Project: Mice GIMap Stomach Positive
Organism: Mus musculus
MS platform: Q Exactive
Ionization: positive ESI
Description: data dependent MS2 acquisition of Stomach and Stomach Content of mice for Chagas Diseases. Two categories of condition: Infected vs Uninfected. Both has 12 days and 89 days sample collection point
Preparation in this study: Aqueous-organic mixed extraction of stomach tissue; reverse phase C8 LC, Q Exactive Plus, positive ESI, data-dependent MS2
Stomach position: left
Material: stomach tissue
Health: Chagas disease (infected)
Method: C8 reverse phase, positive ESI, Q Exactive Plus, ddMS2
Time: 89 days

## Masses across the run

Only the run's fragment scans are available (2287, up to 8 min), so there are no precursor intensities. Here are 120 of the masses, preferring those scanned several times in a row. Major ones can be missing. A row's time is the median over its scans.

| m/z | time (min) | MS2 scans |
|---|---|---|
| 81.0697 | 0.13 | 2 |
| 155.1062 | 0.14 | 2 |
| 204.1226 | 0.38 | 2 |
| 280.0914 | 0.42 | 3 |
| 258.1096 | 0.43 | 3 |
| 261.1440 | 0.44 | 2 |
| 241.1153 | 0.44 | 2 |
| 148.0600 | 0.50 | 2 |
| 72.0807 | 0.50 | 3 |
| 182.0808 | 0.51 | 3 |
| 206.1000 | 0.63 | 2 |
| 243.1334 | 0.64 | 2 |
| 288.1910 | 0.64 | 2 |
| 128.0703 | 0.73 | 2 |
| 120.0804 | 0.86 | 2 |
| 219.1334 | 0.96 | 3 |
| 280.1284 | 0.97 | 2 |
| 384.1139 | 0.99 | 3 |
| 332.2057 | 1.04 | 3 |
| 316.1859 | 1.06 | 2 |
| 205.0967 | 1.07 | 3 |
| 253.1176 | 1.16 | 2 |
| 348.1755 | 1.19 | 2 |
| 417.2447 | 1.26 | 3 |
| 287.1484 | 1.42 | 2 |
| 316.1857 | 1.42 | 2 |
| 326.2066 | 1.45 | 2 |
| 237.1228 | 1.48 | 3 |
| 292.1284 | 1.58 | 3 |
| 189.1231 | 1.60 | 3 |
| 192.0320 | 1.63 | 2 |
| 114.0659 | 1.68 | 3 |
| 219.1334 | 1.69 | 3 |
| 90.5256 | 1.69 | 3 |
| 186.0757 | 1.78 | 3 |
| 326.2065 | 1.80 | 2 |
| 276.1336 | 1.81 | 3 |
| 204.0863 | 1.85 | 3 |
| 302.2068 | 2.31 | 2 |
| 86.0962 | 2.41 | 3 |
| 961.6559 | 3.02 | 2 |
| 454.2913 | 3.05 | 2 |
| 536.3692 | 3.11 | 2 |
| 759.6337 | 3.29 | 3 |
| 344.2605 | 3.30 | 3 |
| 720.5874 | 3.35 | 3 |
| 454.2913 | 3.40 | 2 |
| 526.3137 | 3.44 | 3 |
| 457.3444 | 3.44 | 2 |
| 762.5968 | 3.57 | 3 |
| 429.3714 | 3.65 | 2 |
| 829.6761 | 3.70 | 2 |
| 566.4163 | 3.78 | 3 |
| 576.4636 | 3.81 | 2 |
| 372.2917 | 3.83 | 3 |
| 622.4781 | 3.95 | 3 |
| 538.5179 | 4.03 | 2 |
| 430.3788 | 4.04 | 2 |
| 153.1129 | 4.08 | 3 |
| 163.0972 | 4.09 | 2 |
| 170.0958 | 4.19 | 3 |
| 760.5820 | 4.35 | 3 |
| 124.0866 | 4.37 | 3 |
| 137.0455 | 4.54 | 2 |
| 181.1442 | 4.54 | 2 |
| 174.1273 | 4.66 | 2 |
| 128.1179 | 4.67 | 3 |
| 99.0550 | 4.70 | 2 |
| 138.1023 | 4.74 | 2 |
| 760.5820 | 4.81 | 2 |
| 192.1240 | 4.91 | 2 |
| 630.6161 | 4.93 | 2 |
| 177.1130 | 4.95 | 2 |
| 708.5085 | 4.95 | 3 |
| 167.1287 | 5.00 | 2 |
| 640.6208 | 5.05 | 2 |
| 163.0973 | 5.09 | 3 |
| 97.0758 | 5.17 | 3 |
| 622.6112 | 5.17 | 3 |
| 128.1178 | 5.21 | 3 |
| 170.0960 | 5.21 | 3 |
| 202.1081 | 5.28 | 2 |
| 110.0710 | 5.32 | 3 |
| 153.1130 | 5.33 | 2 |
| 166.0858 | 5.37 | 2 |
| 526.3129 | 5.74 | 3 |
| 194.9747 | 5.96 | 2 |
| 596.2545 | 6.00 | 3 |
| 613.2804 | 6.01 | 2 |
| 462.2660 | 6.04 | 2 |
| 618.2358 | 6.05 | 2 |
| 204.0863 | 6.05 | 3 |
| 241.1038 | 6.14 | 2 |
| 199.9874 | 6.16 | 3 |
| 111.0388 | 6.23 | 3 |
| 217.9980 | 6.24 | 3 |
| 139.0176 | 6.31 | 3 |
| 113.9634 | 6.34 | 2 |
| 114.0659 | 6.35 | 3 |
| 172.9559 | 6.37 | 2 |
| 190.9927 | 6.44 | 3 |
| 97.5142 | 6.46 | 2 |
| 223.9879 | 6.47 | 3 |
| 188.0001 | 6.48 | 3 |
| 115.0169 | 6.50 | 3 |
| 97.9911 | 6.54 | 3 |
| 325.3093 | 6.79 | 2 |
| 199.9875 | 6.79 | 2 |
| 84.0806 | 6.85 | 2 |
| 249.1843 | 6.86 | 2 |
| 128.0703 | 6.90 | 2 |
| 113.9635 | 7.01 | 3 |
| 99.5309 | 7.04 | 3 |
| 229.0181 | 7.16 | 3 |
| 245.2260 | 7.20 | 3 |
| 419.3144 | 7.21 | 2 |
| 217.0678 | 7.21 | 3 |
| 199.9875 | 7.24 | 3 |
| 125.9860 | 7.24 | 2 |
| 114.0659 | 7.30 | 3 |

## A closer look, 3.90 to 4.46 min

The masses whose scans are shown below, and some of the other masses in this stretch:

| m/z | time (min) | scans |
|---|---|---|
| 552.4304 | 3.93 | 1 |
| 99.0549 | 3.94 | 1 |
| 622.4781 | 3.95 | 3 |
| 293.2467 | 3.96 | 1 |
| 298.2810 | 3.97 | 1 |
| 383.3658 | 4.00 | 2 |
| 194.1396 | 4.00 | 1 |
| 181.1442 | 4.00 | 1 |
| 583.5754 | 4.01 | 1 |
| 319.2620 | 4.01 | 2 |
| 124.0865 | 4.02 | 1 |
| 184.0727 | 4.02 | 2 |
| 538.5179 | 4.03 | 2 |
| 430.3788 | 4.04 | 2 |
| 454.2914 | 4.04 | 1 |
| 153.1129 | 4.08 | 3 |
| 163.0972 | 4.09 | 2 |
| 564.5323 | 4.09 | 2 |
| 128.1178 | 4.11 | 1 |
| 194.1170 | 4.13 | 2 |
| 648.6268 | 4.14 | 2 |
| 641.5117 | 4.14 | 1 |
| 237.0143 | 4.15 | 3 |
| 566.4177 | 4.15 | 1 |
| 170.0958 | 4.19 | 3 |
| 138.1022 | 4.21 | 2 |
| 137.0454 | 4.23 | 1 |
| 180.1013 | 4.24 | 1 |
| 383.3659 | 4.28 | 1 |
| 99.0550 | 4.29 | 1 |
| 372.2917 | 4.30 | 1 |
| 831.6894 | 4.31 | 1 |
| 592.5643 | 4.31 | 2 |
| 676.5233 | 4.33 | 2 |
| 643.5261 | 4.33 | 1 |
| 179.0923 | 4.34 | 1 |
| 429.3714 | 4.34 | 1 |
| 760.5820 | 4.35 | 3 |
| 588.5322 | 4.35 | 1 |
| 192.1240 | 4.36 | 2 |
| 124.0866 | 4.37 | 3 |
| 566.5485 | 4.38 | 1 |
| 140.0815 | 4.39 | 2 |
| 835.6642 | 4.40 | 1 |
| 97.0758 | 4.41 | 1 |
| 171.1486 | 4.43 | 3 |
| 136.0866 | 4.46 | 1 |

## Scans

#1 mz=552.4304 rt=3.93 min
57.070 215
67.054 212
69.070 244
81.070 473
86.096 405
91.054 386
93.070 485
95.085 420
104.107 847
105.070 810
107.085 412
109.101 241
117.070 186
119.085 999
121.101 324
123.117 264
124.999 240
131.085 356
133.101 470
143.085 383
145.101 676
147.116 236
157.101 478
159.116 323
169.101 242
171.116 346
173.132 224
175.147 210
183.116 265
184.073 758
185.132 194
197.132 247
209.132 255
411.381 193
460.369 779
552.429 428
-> Fragments with one fitting formula: 173.132 C13H17+, 171.116 C13H15+, 169.101 C13H13+, 159.116 C12H15+, 157.101 C12H13+, 147.116 C11H15+, 145.101 C11H13+, 143.085 C11H11+, 133.101 C10H13+, 131.085 C10H11+, 123.117 C9H15+, 121.101 C9H13+, 119.085 C9H11+, 117.070 C9H9+, 109.101 C8H13+, 107.085 C8H11+, 105.070 C8H9+, 104.107 C5H14NO+, 95.085 C7H11+, 93.070 C7H9+, 91.054 C7H7+, 86.096 C5H12N+, 81.070 C6H9+, 69.070 C5H9+, 67.054 C5H7+, 57.070 C4H9+.

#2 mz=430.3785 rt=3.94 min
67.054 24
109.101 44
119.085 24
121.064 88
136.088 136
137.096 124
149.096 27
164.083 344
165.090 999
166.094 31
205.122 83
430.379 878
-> Fragments with one fitting formula: 137.096 C9H13O+, 121.064 C8H9O+. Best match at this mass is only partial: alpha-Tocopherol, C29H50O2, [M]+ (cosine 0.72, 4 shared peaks).

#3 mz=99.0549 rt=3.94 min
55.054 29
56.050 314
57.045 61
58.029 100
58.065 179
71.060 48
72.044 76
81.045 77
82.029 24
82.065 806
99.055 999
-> C4H7N2O+; most likely C4H6N2O as [M+H]+. No structure assigned.

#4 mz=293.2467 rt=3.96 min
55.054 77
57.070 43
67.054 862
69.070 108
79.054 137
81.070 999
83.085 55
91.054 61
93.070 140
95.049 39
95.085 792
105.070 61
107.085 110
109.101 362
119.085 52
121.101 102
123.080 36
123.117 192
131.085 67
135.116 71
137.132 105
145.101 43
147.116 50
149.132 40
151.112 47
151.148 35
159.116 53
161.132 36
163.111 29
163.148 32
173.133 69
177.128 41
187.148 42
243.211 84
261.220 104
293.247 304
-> Tentatively the lipid FA 18:3 methyl ester (C19H32O2, [M+H]+).
Assigned peaks:
- 55.054: C4H7+
- 57.070: C4H9+
- 67.054: C5H7+
- 69.070: C5H9+
- 79.054: C6H7+
- 81.070: C6H9+
- 83.085: C6H11+
- 91.054: C7H7+
- 93.070: C7H9+
- 95.085: C7H11+ loss of C12H22O2
- 105.070: C8H9+ loss of C11H24O2
- 107.085: C8H11+ loss of C11H22O2
- 109.101: C8H13+ loss of C11H20O2
- 119.085: C9H11+ loss of C10H22O2
- 121.101: C9H13+ loss of C10H20O2
- 123.117: C9H15+ loss of C10H18O2
- 131.085: C10H11+
- 135.116: C10H15+ loss of C9H18O2
- 137.132: C10H17+ loss of C9H16O2
- 145.101: C11H13+
- 147.116: C11H15+ loss of C8H18O2
- 149.132: C11H17+ loss of C8H16O2
- 151.112: C10H15O+ loss of C9H18O
- 159.116: C12H15+
- 177.128: C12H17O+ loss of C7H16O
- 243.211: C18H27+
- 261.220: C18H29O+ loss of CH4O
- 293.247: C19H33O2+ precursor

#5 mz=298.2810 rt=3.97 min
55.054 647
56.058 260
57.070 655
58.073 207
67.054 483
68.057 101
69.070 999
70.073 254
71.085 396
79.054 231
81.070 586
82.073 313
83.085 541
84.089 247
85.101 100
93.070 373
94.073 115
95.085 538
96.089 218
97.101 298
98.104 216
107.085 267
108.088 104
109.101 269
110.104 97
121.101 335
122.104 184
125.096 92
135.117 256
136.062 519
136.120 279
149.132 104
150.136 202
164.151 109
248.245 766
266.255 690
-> Tentatively the lipid FA 18:1 methyl ester (C19H36O2, [M+H]+). What was isolated is the M+1 isotope of that ion.

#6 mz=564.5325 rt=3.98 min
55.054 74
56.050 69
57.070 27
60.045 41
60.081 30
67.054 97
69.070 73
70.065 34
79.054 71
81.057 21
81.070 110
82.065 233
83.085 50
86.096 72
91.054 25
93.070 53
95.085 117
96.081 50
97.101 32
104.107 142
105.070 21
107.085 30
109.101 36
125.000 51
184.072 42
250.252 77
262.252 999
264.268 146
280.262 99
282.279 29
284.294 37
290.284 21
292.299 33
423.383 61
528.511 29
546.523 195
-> Tentatively the lipid Cer 36:2;O2 (C36H69NO3, [M+H]+).
Assigned peaks:
- 55.054: C4H7+
- 56.050: C3H6N+
- 60.045: C2H6NO+
- 67.054: C5H7+
- 69.070: C5H9+
- 79.054: C6H7+
- 81.070: C6H9+
- 82.065: C5H8N+
- 83.085: C6H11+
- 86.096: C5H12N+
- 93.070: C7H9+
- 95.085: C7H11+
- 96.081: C6H10N+
- 104.107: C5H14NO+
- 250.252: C17H32N+
- 262.252: C18H32N+
- 264.268: C18H34N+
- 280.262: C18H34NO+
- 423.383: C27H51O3+ loss of C9H19N
- 546.523: C36H68NO2+ loss of H2O

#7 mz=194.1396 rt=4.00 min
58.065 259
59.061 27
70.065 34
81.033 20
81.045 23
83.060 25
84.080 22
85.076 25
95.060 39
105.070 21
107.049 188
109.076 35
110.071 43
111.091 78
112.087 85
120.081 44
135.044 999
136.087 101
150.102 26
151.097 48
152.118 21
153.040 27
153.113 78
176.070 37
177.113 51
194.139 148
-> Best ion formula, uncertain: C9H16N5+.

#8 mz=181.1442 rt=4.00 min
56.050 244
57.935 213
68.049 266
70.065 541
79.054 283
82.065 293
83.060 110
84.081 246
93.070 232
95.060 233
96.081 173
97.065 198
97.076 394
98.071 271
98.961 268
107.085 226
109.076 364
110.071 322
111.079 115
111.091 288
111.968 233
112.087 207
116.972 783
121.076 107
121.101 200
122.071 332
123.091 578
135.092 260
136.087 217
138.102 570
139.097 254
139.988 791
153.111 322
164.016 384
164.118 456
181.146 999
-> Best ion formula, uncertain: C9H17N4+.
Assigned peaks:
- 56.050: C3H6N+ loss of C6H11N3
- 68.049: C4H6N+ loss of C5H11N3
- 70.065: C4H8N+ loss of C5H9N3
- 79.054: C6H7+ loss of C3H10N4
- 82.065: C5H8N+ loss of C4H9N3
- 83.060: C4H7N2+ loss of C5H10N2
- 84.081: C5H10N+ loss of C4H7N3
- 93.070: C7H9+ loss of C2H8N4
- 95.060: C5H7N2+ loss of C4H10N2
- 96.081: C6H10N+ loss of C3H7N3
- 97.076: C5H9N2+ loss of C4H8N2
- 98.071: C4H8N3+ loss of C5H9N
- 109.076: C6H9N2+ loss of C3H8N2
- 110.071: C5H8N3+ loss of C4H9N
- 111.091: C6H11N2+ loss of C3H6N2
- 112.087: C5H10N3+ loss of C4H7N
- 121.076: C7H9N2+ loss of C2H8N2
- 122.071: C6H8N3+ loss of C3H9N
- 123.091: C7H11N2+ loss of C2H6N2
- 135.092: C8H11N2+ loss of CH6N2
- 136.087: C7H10N3+ loss of C2H7N
- 138.102: C7H12N3+ loss of C2H5N
- 139.097: C6H11N4+ loss of C3H6
- 164.118: C9H14N3+ loss of NH3
- 181.146: C9H17N4+ precursor

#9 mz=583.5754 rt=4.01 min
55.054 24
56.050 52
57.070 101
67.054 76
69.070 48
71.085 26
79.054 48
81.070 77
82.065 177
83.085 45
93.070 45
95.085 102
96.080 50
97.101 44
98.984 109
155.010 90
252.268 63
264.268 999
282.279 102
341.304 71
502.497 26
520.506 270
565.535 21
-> Tentatively the lipid Cer 36:1;O2 (C36H71NO3, [M+NH4]+).
Assigned peaks:
- 56.050: C3H6N+
- 57.070: C4H9+
- 67.054: C5H7+
- 69.070: C5H9+
- 79.054: C6H7+
- 81.070: C6H9+
- 82.065: C5H8N+
- 83.085: C6H11+
- 93.070: C7H9+
- 95.085: C7H11+
- 96.080: C6H10N+
- 97.101: C7H13+
- 252.268: C17H34N+
- 264.268: C18H34N+
- 282.279: C18H36NO+
- 341.304: C21H41O3+
- 520.506: C34H66NO2+

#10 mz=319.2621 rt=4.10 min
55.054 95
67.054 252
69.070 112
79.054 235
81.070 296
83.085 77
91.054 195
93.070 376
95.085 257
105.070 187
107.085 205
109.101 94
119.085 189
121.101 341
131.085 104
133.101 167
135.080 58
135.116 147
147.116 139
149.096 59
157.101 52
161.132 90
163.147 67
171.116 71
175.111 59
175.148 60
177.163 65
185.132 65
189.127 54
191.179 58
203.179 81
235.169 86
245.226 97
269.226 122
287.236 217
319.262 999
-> Tentatively the lipid FA 20:3;O methyl ester (C21H36O3, [M+H-H2O]+).
Assigned peaks:
- 55.054: C4H7+
- 67.054: C5H7+
- 69.070: C5H9+
- 79.054: C6H7+
- 81.070: C6H9+
- 83.085: C6H11+
- 91.054: C7H7+
- 93.070: C7H9+
- 95.085: C7H11+
- 105.070: C8H9+
- 107.085: C8H11+
- 109.101: C8H13+
- 119.085: C9H11+
- 121.101: C9H13+ loss of C12H22O2
- 131.085: C10H11+ loss of C11H24O2
- 133.101: C10H13+ loss of C11H22O2
- 135.080: C9H11O+ loss of C12H24O
- 135.116: C10H15+ loss of C11H20O2
- 147.116: C11H15+ loss of C10H20O2
- 149.096: C10H13O+ loss of C11H22O
- 157.101: C12H13+
- 161.132: C12H17+ loss of C9H18O2
- 163.147: C12H19+ loss of C9H16O2
- 171.116: C13H15+
- 175.111: C12H15O+ loss of C9H20O
- 175.148: C13H19+ loss of C8H16O2
- 177.163: C13H21+ loss of C8H14O2
- 189.127: C13H17O+ loss of C8H18O
- 191.179: C14H23+ loss of C7H12O2
- 203.179: C15H23+ loss of C6H12O2
- 235.169: C15H23O2+ loss of C6H12
- 245.226: C18H29+ loss of C3H6O2
- 269.226: C20H29+
- 287.236: C20H31O+ loss of CH4O
- 319.262: C21H35O2+ precursor

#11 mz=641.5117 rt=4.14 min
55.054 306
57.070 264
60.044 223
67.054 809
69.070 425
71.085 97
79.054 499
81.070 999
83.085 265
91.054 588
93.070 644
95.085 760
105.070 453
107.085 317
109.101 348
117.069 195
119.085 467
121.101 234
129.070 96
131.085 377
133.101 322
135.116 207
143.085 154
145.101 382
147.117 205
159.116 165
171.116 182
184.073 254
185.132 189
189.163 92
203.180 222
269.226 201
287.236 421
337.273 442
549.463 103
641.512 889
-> Best ion formula, uncertain: C41H69O5+.
Assigned peaks:
- 55.054: C4H7+
- 57.070: C4H9+
- 67.054: C5H7+
- 69.070: C5H9+
- 71.085: C5H11+
- 79.054: C6H7+
- 81.070: C6H9+
- 83.085: C6H11+
- 91.054: C7H7+
- 93.070: C7H9+
- 95.085: C7H11+
- 105.070: C8H9+
- 107.085: C8H11+
- 109.101: C8H13+
- 117.069: C9H9+
- 119.085: C9H11+
- 121.101: C9H13+
- 129.070: C10H9+
- 131.085: C10H11+
- 133.101: C10H13+
- 135.116: C10H15+
- 143.085: C11H11+
- 145.101: C11H13+
- 147.117: C11H15+
- 159.116: C12H15+
- 171.116: C13H15+
- 185.132: C14H17+
- 189.163: C14H21+
- 203.180: C15H23+
- 269.226: C20H29+
- 287.236: C20H31O+
- 337.273: C21H37O3+
- 549.463: C38H61O2+ loss of C3H8O3
- 641.512: C41H69O5+ precursor

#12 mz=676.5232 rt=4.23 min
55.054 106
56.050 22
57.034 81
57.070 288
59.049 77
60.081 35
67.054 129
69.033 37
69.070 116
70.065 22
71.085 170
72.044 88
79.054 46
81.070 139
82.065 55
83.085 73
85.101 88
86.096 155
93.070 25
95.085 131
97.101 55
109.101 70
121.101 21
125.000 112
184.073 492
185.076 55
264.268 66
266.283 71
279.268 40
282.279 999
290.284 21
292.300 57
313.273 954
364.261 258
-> Best ion formula, uncertain: C37H75NO7P+. Class: Glycerophospholipids.
Assigned peaks:
- 55.054: C4H7+
- 57.034: C3H5O+
- 57.070: C4H9+
- 59.049: C3H7O+
- 67.054: C5H7+
- 69.070: C5H9+
- 71.085: C5H11+
- 72.044: C3H6NO+
- 79.054: C6H7+
- 81.070: C6H9+
- 82.065: C5H8N+
- 83.085: C6H11+
- 85.101: C6H13+
- 86.096: C5H12N+
- 95.085: C7H11+
- 97.101: C7H13+
- 109.101: C8H13+
- 125.000: C2H6O4P+
- 184.073: C5H15NO4P+
- 264.268: C18H34N+
- 266.283: C18H36N+
- 282.279: C18H36NO+
- 292.300: C20H38N+
- 313.273: C19H37O3+
- 364.261: C18H39NO4P+

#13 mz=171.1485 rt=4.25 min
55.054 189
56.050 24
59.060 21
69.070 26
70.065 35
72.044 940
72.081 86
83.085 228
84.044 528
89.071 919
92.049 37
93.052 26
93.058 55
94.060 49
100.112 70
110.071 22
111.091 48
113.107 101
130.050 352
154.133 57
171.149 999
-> C9H19N2O+; most likely C9H18N2O as [M+H]+. No structure assigned.
Assigned peaks:
- 55.054: C4H7+ loss of C5H12N2O
- 72.044: C3H6NO+ loss of C6H13N
- 72.081: C4H10N+ loss of C5H9NO
- 83.085: C6H11+ loss of C3H8N2O
- 84.044: C4H6NO+ loss of C5H13N
- 89.071: C3H9N2O+ loss of C6H10
- 100.112: C6H14N+ loss of C3H5NO
- 111.091: C6H11N2+ loss of C3H8O
- 113.107: C6H13N2+ loss of C3H6O
- 171.149: C9H19N2O+ precursor

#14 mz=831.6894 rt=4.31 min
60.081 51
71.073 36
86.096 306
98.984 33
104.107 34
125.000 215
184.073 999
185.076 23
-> Best ion formula, uncertain: C47H96N2O7P+. Another ion of the same compound would help confirm this.
Assigned peaks:
- 60.081: C3H10N+
- 86.096: C5H12N+
- 125.000: C2H6O4P+
- 184.073: C5H15NO4P+

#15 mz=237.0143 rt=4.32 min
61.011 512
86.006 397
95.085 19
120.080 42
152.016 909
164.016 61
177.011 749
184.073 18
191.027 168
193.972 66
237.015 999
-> [M+H]+ of C10H8N2OS2; best candidate, uncertain: 2-(4,5-dihydro-1,3-thiazol-2-yl)-1,3-benzothiazol-6-ol, Oc1ccc2nc(C3=NCCS3)sc2c1. Class: Benzothiazoles.
Assigned peaks:
- 61.011: C2H5S+ loss of C8H4N2OS
- 86.006: C3H4NS+ loss of C7H5NOS
- 152.016: C7H6NOS+ loss of C3H3NS
- 164.016: C8H6NOS+ loss of C2H3NS
- 177.011: C8H5N2OS+ loss of C2H4S
- 191.027: C9H7N2OS+ loss of CH2S
- 237.015: C10H9N2OS2+ precursor
Structure candidates for C10H8N2OS2 [M+H]+, most likely first:
- 2-(4,5-dihydro-1,3-thiazol-2-yl)-1,3-benzothiazol-6-ol, Oc1ccc2nc(C3=NCCS3)sc2c1, p=0.51
- 2-(4,5-dihydro-1,3-thiazol-2-yl)-1,2-benzothiazol-3-one, O=c1c2ccccc2sn1C1=NCCS1, p=0.04
- 2-(4,5-dihydro-1,3-thiazol-2-yl)-1,3-benzothiazol-4-ol, Oc1cccc2sc(C3=NCCS3)nc12, p=0.04
- none of these, p=0.41

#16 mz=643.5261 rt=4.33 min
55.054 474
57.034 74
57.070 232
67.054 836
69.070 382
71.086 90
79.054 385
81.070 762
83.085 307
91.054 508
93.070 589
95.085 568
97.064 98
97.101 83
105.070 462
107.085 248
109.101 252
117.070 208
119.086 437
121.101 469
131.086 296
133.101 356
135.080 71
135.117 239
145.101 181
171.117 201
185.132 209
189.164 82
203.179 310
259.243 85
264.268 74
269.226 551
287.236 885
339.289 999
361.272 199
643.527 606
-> Best ion formula, uncertain: C41H71O5+.
Assigned peaks:
- 55.054: C4H7+
- 57.034: C3H5O+
- 57.070: C4H9+
- 67.054: C5H7+
- 69.070: C5H9+
- 71.086: C5H11+
- 79.054: C6H7+
- 81.070: C6H9+
- 83.085: C6H11+
- 91.054: C7H7+
- 93.070: C7H9+
- 95.085: C7H11+
- 97.064: C6H9O+
- 97.101: C7H13+
- 105.070: C8H9+
- 107.085: C8H11+
- 109.101: C8H13+
- 117.070: C9H9+
- 119.086: C9H11+
- 121.101: C9H13+
- 131.086: C10H11+
- 133.101: C10H13+
- 135.080: C9H11O+
- 135.117: C10H15+
- 145.101: C11H13+
- 171.117: C13H15+
- 185.132: C14H17+
- 189.164: C14H21+
- 203.179: C15H23+
- 269.226: C20H29+
- 287.236: C20H31O+
- 339.289: C21H39O3+
- 361.272: C23H37O3+
- 643.527: C41H71O5+ precursor

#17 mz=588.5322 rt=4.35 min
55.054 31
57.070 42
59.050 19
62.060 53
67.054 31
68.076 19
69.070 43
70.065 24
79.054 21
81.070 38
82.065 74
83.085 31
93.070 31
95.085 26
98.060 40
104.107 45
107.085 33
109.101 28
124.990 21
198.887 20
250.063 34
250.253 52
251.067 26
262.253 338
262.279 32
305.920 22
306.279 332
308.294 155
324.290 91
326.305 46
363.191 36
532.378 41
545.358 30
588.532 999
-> Tentatively the lipid Cer 36:1;O2 (C36H71NO3, [M+Na]+). Another ion of the same compound would help confirm this.
Assigned peaks:
- 55.054: C4H7+
- 57.070: C4H9+
- 59.050: C3H7O+
- 62.060: C2H8NO+
- 67.054: C5H7+
- 69.070: C5H9+
- 70.065: C4H8N+
- 79.054: C6H7+
- 81.070: C6H9+
- 82.065: C5H8N+
- 83.085: C6H11+
- 93.070: C7H9+
- 95.085: C7H11+
- 98.060: C5H8NO+
- 104.107: C5H14NO+
- 107.085: C8H11+
- 109.101: C8H13+
- 250.253: C17H32N+
- 262.253: C18H32N+
- 306.279: C20H36NO+
- 308.294: C20H38NO+
- 324.290: C20H38NO2+
- 326.305: C20H40NO2+
- 588.532: C36H71NNaO3+ precursor

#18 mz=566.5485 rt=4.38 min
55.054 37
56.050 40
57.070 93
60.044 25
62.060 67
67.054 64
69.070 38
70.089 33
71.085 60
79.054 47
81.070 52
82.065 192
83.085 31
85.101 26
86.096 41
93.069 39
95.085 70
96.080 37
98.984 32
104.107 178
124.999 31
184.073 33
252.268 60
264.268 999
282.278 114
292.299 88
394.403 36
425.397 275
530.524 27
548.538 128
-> Comes out with scan 17, and the two masses fit one molecule, C36H71NO3, as [M+Na]+ there and [M+H]+ here. Level 3: Cer 18:1;O2/18:0 | C36H71NO3 | [M+H]+.
Assigned peaks:
- 57.070: C4H9+
- 62.060: C2H8NO+
- 67.054: C5H7+
- 71.085: C5H11+
- 79.054: C6H7+
- 81.070: C6H9+
- 82.065: C5H8N+
- 95.085: C7H11+
- 252.268: C17H34N+
- 264.268: C18H34N+
- 282.278: C18H36NO+
- 292.299: C20H38N+
- 425.397: C27H53O3+ loss of C9H19N
- 548.538: C36H70NO2+ loss of H2O

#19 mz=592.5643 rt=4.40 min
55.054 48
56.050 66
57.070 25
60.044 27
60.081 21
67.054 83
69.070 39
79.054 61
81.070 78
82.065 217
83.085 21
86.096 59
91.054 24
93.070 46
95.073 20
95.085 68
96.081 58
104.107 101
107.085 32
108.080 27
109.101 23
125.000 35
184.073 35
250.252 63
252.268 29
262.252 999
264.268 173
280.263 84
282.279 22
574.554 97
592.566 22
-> Tentatively the lipid Cer 38:2;O2 (C38H73NO3, [M+H]+).
Assigned peaks:
- 55.054: C4H7+
- 56.050: C3H6N+
- 67.054: C5H7+
- 79.054: C6H7+
- 81.070: C6H9+
- 82.065: C5H8N+
- 86.096: C5H12N+
- 93.070: C7H9+
- 95.085: C7H11+
- 96.081: C6H10N+
- 104.107: C5H14NO+
- 250.252: C17H32N+
- 262.252: C18H32N+
- 264.268: C18H34N+
- 280.263: C18H34NO+
- 574.554: C38H72NO2+ loss of H2O
- 592.566: C38H74NO3+ precursor

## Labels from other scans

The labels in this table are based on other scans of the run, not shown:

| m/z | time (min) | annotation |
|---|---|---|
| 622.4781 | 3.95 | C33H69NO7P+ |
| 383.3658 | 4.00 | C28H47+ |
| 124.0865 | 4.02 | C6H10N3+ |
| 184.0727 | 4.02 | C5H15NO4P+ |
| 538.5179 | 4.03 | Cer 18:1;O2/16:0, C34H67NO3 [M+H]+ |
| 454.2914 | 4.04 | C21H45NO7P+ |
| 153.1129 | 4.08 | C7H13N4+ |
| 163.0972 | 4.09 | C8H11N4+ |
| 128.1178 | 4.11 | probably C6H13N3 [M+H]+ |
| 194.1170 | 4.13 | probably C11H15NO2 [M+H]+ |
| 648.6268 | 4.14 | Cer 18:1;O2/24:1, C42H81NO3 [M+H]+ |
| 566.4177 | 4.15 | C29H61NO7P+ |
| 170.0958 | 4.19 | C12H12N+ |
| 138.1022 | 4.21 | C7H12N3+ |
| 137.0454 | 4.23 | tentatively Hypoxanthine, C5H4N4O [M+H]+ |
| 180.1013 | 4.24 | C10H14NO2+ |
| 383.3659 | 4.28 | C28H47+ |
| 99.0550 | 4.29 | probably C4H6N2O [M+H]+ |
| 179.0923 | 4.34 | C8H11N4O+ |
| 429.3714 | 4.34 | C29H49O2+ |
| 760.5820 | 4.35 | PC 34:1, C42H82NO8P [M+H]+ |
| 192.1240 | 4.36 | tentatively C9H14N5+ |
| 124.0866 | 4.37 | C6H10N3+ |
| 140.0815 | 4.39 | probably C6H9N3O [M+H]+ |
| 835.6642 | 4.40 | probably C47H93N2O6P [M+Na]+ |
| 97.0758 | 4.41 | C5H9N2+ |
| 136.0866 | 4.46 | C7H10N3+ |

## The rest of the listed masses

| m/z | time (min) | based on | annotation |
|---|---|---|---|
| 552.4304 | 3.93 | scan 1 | unlabelled |
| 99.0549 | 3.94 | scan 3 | probably C4H6N2O [M+H]+ |
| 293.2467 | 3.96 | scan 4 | tentatively FA 18:3 methyl ester, C19H32O2 [M+H]+ |
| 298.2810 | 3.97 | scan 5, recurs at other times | perhaps an isotope peak of C19H37O2+ (perhaps background, or a peak's tail) |
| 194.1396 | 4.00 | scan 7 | tentatively C9H16N5+ |
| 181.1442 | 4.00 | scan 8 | tentatively C9H17N4+ |
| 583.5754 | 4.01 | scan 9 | tentatively Cer 36:1;O2, C36H71NO3 [M+NH4]+ |
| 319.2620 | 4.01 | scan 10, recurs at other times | tentatively FA 20:3;O methyl ester, C21H36O3 [M+H-H2O]+ (perhaps background, or a peak's tail) |
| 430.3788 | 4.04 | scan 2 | unlabelled |
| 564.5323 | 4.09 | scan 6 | tentatively Cer 36:2;O2, C36H69NO3 [M+H]+ |
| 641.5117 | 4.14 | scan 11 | tentatively C41H69O5+ |
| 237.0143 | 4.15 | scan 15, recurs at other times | tentatively 2-(4,5-dihydro-1,3-thiazol-2-yl)-1,3-benzothiazol-6-ol, C10H8N2OS2 [M+H]+ (perhaps background, or a peak's tail) |
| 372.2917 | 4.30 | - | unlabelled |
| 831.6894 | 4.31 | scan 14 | tentatively C47H96N2O7P+ |
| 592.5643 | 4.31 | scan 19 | tentatively Cer 38:2;O2, C38H73NO3 [M+H]+ |
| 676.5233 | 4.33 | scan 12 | tentatively C37H75NO7P+ |
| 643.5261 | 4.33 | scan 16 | tentatively C41H71O5+ |
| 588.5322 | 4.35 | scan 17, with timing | probably [M+Na]+ of the molecule that gives 566.5485 (Cer 18:1;O2/18:0) |
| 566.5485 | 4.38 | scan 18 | Cer 18:1;O2/18:0, C36H71NO3 [M+H]+ |
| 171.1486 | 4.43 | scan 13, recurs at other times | probably C9H18N2O [M+H]+ (perhaps background, or a peak's tail) |

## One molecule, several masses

- At 4.38 min, 2 masses probably come from one molecule, Cer 18:1;O2/18:0 (C36H71NO3): 566.5485 [M+H]+ and 588.5322 [M+Na]+.